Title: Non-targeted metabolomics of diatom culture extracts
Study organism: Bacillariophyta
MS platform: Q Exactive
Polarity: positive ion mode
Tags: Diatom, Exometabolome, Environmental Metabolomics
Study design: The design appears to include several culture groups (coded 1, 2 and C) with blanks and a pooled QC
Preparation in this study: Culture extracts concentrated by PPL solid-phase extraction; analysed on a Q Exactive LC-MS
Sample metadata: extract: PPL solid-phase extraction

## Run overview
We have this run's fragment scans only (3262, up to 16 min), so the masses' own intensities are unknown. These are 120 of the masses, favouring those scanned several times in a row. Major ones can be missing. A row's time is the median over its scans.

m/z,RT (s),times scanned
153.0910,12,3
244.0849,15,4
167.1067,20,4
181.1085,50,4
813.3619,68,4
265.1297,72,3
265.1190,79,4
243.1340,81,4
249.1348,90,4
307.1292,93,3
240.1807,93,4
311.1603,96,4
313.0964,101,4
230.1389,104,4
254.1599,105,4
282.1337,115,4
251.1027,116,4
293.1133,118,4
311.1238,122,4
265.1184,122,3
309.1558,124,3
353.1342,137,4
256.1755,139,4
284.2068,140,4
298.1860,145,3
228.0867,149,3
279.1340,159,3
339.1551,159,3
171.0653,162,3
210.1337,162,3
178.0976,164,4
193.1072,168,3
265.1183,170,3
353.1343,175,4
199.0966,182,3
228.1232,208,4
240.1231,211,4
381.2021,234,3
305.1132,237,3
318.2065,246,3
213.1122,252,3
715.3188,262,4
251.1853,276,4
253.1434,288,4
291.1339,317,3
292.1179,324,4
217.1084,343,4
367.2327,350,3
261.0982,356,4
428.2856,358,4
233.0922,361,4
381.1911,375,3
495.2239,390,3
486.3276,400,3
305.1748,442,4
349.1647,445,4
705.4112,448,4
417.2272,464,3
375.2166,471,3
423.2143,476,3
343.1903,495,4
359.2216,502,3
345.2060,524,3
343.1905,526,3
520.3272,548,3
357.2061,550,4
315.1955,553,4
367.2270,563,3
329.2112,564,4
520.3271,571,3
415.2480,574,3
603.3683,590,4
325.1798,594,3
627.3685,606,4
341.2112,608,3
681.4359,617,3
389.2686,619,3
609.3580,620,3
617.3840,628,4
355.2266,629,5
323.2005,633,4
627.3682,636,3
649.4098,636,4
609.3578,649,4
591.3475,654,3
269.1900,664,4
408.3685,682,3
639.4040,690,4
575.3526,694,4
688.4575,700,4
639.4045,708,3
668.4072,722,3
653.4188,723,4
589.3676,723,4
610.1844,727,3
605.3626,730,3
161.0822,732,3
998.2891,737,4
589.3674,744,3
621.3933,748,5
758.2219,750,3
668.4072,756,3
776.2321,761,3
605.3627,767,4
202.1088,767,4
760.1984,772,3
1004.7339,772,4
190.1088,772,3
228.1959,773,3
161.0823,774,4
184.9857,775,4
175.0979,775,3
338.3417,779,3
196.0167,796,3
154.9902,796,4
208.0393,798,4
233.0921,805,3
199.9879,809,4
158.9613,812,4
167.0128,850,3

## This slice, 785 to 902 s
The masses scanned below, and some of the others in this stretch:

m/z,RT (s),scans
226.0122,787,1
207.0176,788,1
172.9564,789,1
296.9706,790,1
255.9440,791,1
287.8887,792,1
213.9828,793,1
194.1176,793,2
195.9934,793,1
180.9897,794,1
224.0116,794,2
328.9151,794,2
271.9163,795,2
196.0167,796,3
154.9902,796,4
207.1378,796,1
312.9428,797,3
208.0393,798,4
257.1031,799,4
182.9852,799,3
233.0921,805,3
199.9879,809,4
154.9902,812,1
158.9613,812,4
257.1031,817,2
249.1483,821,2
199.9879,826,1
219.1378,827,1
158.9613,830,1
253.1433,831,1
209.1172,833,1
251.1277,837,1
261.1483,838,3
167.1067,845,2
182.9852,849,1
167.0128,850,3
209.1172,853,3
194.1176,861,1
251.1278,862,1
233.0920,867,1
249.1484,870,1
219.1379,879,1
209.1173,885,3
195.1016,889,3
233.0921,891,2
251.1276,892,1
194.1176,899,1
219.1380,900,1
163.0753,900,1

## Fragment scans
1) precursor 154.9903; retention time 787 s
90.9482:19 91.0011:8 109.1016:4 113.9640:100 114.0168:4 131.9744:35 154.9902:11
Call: Reads as iron adduct ion (FeC4H7N2O+). Estimated probability 0.92.

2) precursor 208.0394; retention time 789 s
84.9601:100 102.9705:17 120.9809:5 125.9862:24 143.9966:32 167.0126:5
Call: Reads as calcium adduct ion (CaC7H10N3O2+). Estimated probability 0.80.

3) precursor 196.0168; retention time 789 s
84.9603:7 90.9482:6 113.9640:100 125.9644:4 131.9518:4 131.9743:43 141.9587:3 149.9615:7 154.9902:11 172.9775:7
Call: Likely inorganic or metal-containing ion. Estimated probability 0.80.

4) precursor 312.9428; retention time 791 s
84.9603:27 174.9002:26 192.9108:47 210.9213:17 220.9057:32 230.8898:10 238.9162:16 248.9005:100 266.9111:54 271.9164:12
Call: Likely inorganic or metal-containing ion. Estimated probability 0.80.

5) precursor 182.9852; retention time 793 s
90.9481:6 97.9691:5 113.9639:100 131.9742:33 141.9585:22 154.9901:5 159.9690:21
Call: Likely inorganic or metal-containing ion. Estimated probability 0.80.

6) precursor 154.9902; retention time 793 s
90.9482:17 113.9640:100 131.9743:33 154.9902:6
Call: Likely inorganic or metal-containing ion. Estimated probability 0.80.

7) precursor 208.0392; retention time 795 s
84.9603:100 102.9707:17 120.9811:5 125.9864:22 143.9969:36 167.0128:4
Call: Reads as calcium adduct ion (CaC7H10N3O2+). Estimated probability 0.80.

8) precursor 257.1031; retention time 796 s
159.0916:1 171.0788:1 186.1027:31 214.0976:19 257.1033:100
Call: Tentatively Lumiflavin, Cc1cc2nc3c(O)nc(=O)nc-3n(C)c2cc1C (C13H12N4O2, [M+H]+). Estimated probability 0.55. Likely class: Pteridines and derivatives.
Candidates for C13H12N4O2 [M+H]+, with the chance of each:
- Lumiflavin, Cc1cc2nc3c(O)nc(=O)nc-3n(C)c2cc1C (55%)
- not listed (45%)
Peak formulas, by exact mass:
- 159.0916 = C10H11N2+ (loss of C3H2N2O2)
- 186.1027 = C11H12N3+ (loss of C2HNO2)
- 214.0976 = C12H12N3O+ (loss of HNCO)
- 257.1033 = precursor

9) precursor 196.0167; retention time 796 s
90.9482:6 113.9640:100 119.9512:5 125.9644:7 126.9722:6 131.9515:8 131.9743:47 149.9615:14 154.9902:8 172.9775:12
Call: Likely inorganic or metal-containing ion. Estimated probability 0.80.

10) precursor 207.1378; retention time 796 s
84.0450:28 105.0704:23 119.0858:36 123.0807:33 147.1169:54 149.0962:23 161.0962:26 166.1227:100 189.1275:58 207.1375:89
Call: C13H19O2+; most likely C13H18O2 as [M+H]+. No structure assigned. Estimated probability 0.73.
Peak formulas, by exact mass:
- 105.0704 = C8H9+ (loss of C5H10O2)
- 119.0858 = C9H11+ (loss of C4H8O2)
- 147.1169 = C11H15+ (loss of C2H4O2)
- 161.0962 = C11H13O+ (loss of C2H6O)
- 189.1275 = C13H17O+ (loss of H2O)
- 207.1375 = precursor

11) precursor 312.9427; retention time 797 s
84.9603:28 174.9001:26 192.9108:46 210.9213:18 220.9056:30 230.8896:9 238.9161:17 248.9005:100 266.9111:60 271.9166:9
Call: Likely inorganic or metal-containing ion. Estimated probability 0.80.

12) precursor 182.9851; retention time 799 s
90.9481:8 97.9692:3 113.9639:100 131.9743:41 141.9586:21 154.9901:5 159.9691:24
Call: Likely inorganic or metal-containing ion. Estimated probability 0.80.

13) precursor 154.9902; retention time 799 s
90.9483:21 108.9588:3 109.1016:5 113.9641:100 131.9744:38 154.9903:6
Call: Reads as iron adduct ion (FeC4H7N2O+). Estimated probability 0.92.

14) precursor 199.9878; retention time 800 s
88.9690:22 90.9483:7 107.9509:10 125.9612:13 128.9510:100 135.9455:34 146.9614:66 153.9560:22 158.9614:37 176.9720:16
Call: Likely inorganic or metal-containing ion. Estimated probability 0.80.

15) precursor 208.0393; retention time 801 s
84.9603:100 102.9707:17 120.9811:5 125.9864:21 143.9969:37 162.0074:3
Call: Reads as calcium adduct ion (CaC7H10N3O2+). Estimated probability 0.80.

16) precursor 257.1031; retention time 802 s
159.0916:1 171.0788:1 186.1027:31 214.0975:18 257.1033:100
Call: Tentatively Lumiflavin, Cc1cc2nc3c(O)nc(=O)nc-3n(C)c2cc1C (C13H12N4O2, [M+H]+). Estimated probability 0.55. Likely class: Pteridines and derivatives.
Candidates for C13H12N4O2 [M+H]+, with the chance of each:
- Lumiflavin, Cc1cc2nc3c(O)nc(=O)nc-3n(C)c2cc1C (55%)
- not listed (45%)
Peak formulas, by exact mass:
- 186.1027 = C11H12N3+ (loss of C2HNO2)
- 214.0975 = C12H12N3O+ (loss of HNCO)
- 257.1033 = precursor

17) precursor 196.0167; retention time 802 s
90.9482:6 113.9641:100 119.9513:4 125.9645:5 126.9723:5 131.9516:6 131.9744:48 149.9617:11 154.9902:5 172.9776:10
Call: Likely inorganic or metal-containing ion. Estimated probability 0.80.

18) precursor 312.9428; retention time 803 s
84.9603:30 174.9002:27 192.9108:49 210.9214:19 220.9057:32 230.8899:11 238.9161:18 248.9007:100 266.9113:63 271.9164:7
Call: Likely inorganic or metal-containing ion. Estimated probability 0.80.

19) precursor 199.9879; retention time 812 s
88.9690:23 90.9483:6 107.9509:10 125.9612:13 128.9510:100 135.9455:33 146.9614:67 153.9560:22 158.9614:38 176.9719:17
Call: Likely inorganic or metal-containing ion. Estimated probability 0.80.

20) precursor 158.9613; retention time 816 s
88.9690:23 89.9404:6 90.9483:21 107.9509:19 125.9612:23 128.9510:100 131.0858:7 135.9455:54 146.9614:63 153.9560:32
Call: Likely salt cluster ion. Estimated probability 0.80.

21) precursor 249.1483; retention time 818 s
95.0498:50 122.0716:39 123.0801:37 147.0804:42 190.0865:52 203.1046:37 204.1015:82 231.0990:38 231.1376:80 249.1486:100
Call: C15H21O3+; most likely C15H20O3 as [M+H]+. No structure assigned. Estimated probability 0.86.
Peak formulas, by exact mass:
- 95.0498 = C6H7O+ (loss of C9H14O2)
- 147.0804 = C10H11O+ (loss of C5H10O2)
- 231.1376 = C15H19O2+ (loss of H2O)
- 249.1486 = precursor

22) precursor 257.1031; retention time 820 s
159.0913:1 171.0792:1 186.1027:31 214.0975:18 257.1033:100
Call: Tentatively Lumiflavin, Cc1cc2nc3c(O)nc(=O)nc-3n(C)c2cc1C (C13H12N4O2, [M+H]+). Estimated probability 0.55. Likely class: Pteridines and derivatives.
Candidates for C13H12N4O2 [M+H]+, with the chance of each:
- Lumiflavin, Cc1cc2nc3c(O)nc(=O)nc-3n(C)c2cc1C (55%)
- not listed (45%)
Peak formulas, by exact mass:
- 186.1027 = C11H12N3+ (loss of C2HNO2)
- 214.0975 = C12H12N3O+ (loss of HNCO)
- 257.1033 = precursor

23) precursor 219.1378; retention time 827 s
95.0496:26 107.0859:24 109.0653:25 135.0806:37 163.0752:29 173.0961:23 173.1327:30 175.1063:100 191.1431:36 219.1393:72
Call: The ion is C14H19O2+. Estimated probability 0.99.
Peak formulas, by exact mass:
- 95.0496 = C6H7O+ (loss of C8H12O)
- 107.0859 = C8H11+ (loss of C6H8O2)
- 109.0653 = C7H9O+ (loss of C7H10O)
- 163.0752 = C10H11O2+ (loss of C4H8)
- 173.0961 = C12H13O+ (loss of C2H6O)
- 173.1327 = C13H17+ (loss of CH2O2)
- 191.1431 = C13H19O+ (loss of CO)
- 219.1393 = precursor

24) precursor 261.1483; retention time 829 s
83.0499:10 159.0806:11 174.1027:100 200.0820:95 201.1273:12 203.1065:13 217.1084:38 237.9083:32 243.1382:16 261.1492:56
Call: C16H21O3+; most likely C16H20O3 as [M+H]+. No structure assigned.

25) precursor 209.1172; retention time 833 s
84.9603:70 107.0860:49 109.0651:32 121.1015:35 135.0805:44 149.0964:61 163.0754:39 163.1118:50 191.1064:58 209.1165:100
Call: The ion is C12H17O3+. Estimated probability 1.00.
Peak formulas, by exact mass:
- 107.0860 = C8H11+ (loss of C4H6O3)
- 109.0651 = C7H9O+ (loss of C5H8O2)
- 163.0754 = C10H11O2+ (loss of C2H6O)
- 163.1118 = C11H15O+ (loss of CH2O2)
- 191.1064 = C12H15O2+ (loss of H2O)
- 209.1165 = precursor

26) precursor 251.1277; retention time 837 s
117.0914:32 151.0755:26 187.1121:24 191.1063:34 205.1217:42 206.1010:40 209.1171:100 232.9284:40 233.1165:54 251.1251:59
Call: Neutral losses: H2O to 233.1165, C2H2O to 209.1171, CH2O2 to 205.1217, C2H4O2 to 191.1063. Small ions: 151.0755 C9H11O2+, 117.0914 C6H13O2+.

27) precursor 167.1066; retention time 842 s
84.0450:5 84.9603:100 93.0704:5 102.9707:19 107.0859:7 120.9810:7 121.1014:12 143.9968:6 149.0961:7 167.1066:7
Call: Ion formula probably C10H15O2+. Much of the strong signal is not assigned to this ion.

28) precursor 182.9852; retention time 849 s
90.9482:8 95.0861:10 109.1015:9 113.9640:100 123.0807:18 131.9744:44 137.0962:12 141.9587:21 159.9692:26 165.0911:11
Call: Likely inorganic or metal-containing ion. This scan alone may not settle the call. Estimated probability 0.78.

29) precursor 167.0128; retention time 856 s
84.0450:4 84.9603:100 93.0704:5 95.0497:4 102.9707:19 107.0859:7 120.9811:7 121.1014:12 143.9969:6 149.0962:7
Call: Likely inorganic or metal-containing ion. This scan alone may not settle the call. Estimated probability 0.78.

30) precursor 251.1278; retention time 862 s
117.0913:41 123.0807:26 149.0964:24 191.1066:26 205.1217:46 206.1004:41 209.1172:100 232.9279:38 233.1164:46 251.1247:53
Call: Neutral losses: H2O to 233.1164, C2H2O to 209.1172, CH2O2 to 205.1217, C2H4O2 to 191.1066. Small ions: 117.0913 C6H13O2+.

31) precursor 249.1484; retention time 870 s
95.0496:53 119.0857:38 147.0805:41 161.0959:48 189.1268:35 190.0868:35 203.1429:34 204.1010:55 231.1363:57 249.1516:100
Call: Neutral losses: CH2O2 to 203.1429, C2H4O2 to 189.1268. Small ions: 161.0959 C11H13O+, 119.0857 C9H11+, 95.0496 C6H7O+.

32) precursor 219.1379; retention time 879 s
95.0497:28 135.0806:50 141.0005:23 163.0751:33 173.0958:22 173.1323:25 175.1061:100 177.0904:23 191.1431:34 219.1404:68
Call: Neutral losses: CO to 191.1431, C3H6 to 177.0904, CH2O2 to 173.1323, C4H8 to 163.0751. Small ions: 173.1323 C13H17+, 173.0958 C12H13O+, 95.0497 C6H7O+.

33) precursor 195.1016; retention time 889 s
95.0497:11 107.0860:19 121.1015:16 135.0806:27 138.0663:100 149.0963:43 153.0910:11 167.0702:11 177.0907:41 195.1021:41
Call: C11H15O3+; most likely C11H14O3 as [M+H]+. No structure assigned. Estimated probability 0.91.
Peak formulas, by exact mass:
- 95.0497 = C6H7O+ (loss of C5H8O2)
- 107.0860 = C8H11+ (loss of C3H4O3)
- 153.0910 = C9H13O2+ (loss of C2H2O)
- 167.0702 = C9H11O3+ (loss of C2H4)
- 177.0907 = C11H13O2+ (loss of H2O)
- 195.1021 = precursor

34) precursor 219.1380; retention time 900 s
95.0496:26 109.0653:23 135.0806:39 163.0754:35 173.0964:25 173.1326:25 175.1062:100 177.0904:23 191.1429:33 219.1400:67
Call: Neutral losses: CO to 191.1429, CH2O2 to 173.1326, C2H6O to 173.0964, C4H8 to 163.0754. Small ions: 173.1326 C13H17+, 109.0653 C7H9O+, 95.0496 C6H7O+.

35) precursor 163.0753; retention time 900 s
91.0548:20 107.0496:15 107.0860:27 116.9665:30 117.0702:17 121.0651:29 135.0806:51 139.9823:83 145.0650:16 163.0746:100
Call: The ion is C10H11O2+. Estimated probability 1.00.
Peak formulas, by exact mass:
- 91.0548 = C7H7+ (loss of C3H4O2)
- 107.0496 = C7H7O+ (loss of C3H4O)
- 107.0860 = C8H11+ (loss of C2O2)
- 117.0702 = C9H9+ (loss of CH2O2)
- 121.0651 = C8H9O+ (loss of C2H2O)
- 145.0650 = C10H9O+ (loss of H2O)
- 163.0746 = precursor

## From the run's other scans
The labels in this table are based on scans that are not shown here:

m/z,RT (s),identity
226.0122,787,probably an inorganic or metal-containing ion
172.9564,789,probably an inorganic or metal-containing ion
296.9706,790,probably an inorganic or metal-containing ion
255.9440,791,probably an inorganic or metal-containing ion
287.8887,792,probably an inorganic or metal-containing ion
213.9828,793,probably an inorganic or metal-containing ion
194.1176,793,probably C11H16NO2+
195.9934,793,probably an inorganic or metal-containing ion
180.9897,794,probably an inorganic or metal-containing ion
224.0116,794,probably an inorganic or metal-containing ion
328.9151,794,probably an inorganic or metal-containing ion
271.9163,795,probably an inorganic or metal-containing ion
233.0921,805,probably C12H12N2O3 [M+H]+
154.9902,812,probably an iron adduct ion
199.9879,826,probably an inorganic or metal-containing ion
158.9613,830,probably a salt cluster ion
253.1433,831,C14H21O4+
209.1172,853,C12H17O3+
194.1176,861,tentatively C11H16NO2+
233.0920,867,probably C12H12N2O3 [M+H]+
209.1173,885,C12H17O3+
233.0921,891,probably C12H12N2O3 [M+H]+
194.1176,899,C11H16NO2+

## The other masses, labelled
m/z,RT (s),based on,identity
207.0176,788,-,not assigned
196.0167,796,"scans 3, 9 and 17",probably an inorganic or metal-containing ion
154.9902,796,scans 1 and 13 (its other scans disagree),probably an iron adduct ion
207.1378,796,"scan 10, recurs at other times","probably C13H18O2 [M+H]+ (perhaps background, or a peak's tail)"
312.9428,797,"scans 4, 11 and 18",probably an inorganic or metal-containing ion
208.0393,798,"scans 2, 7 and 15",probably a calcium adduct ion
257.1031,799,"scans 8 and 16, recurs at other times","tentatively Lumiflavin, C13H12N4O2 [M+H]+ (perhaps background, or a peak's tail)"
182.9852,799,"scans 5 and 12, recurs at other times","probably an inorganic or metal-containing ion (perhaps background, or a peak's tail)"
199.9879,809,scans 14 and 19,probably an inorganic or metal-containing ion
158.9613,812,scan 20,probably a salt cluster ion
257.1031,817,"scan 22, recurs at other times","tentatively Lumiflavin, C13H12N4O2 [M+H]+ (perhaps background, or a peak's tail)"
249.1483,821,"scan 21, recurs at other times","probably C15H20O3 [M+H]+ (perhaps background, or a peak's tail)"
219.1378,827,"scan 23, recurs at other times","C14H19O2+ (perhaps background, or a peak's tail)"
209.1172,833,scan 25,C12H17O3+
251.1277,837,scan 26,not assigned
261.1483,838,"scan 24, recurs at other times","probably C16H20O3 [M+H]+ (perhaps background, or a peak's tail)"
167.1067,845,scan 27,tentatively C10H15O2+ (the spectrum may be mixed)
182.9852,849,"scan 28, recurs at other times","probably an inorganic or metal-containing ion (perhaps background, or a peak's tail)"
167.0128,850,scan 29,probably an inorganic or metal-containing ion
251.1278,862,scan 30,not assigned
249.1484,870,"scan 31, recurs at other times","not assigned (perhaps background, or a peak's tail)"
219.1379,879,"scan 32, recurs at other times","not assigned (perhaps background, or a peak's tail)"
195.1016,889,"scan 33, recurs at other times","probably C11H14O3 [M+H]+ (perhaps background, or a peak's tail)"
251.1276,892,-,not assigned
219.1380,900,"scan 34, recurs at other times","not assigned (perhaps background, or a peak's tail)"
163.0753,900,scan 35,C10H11O2+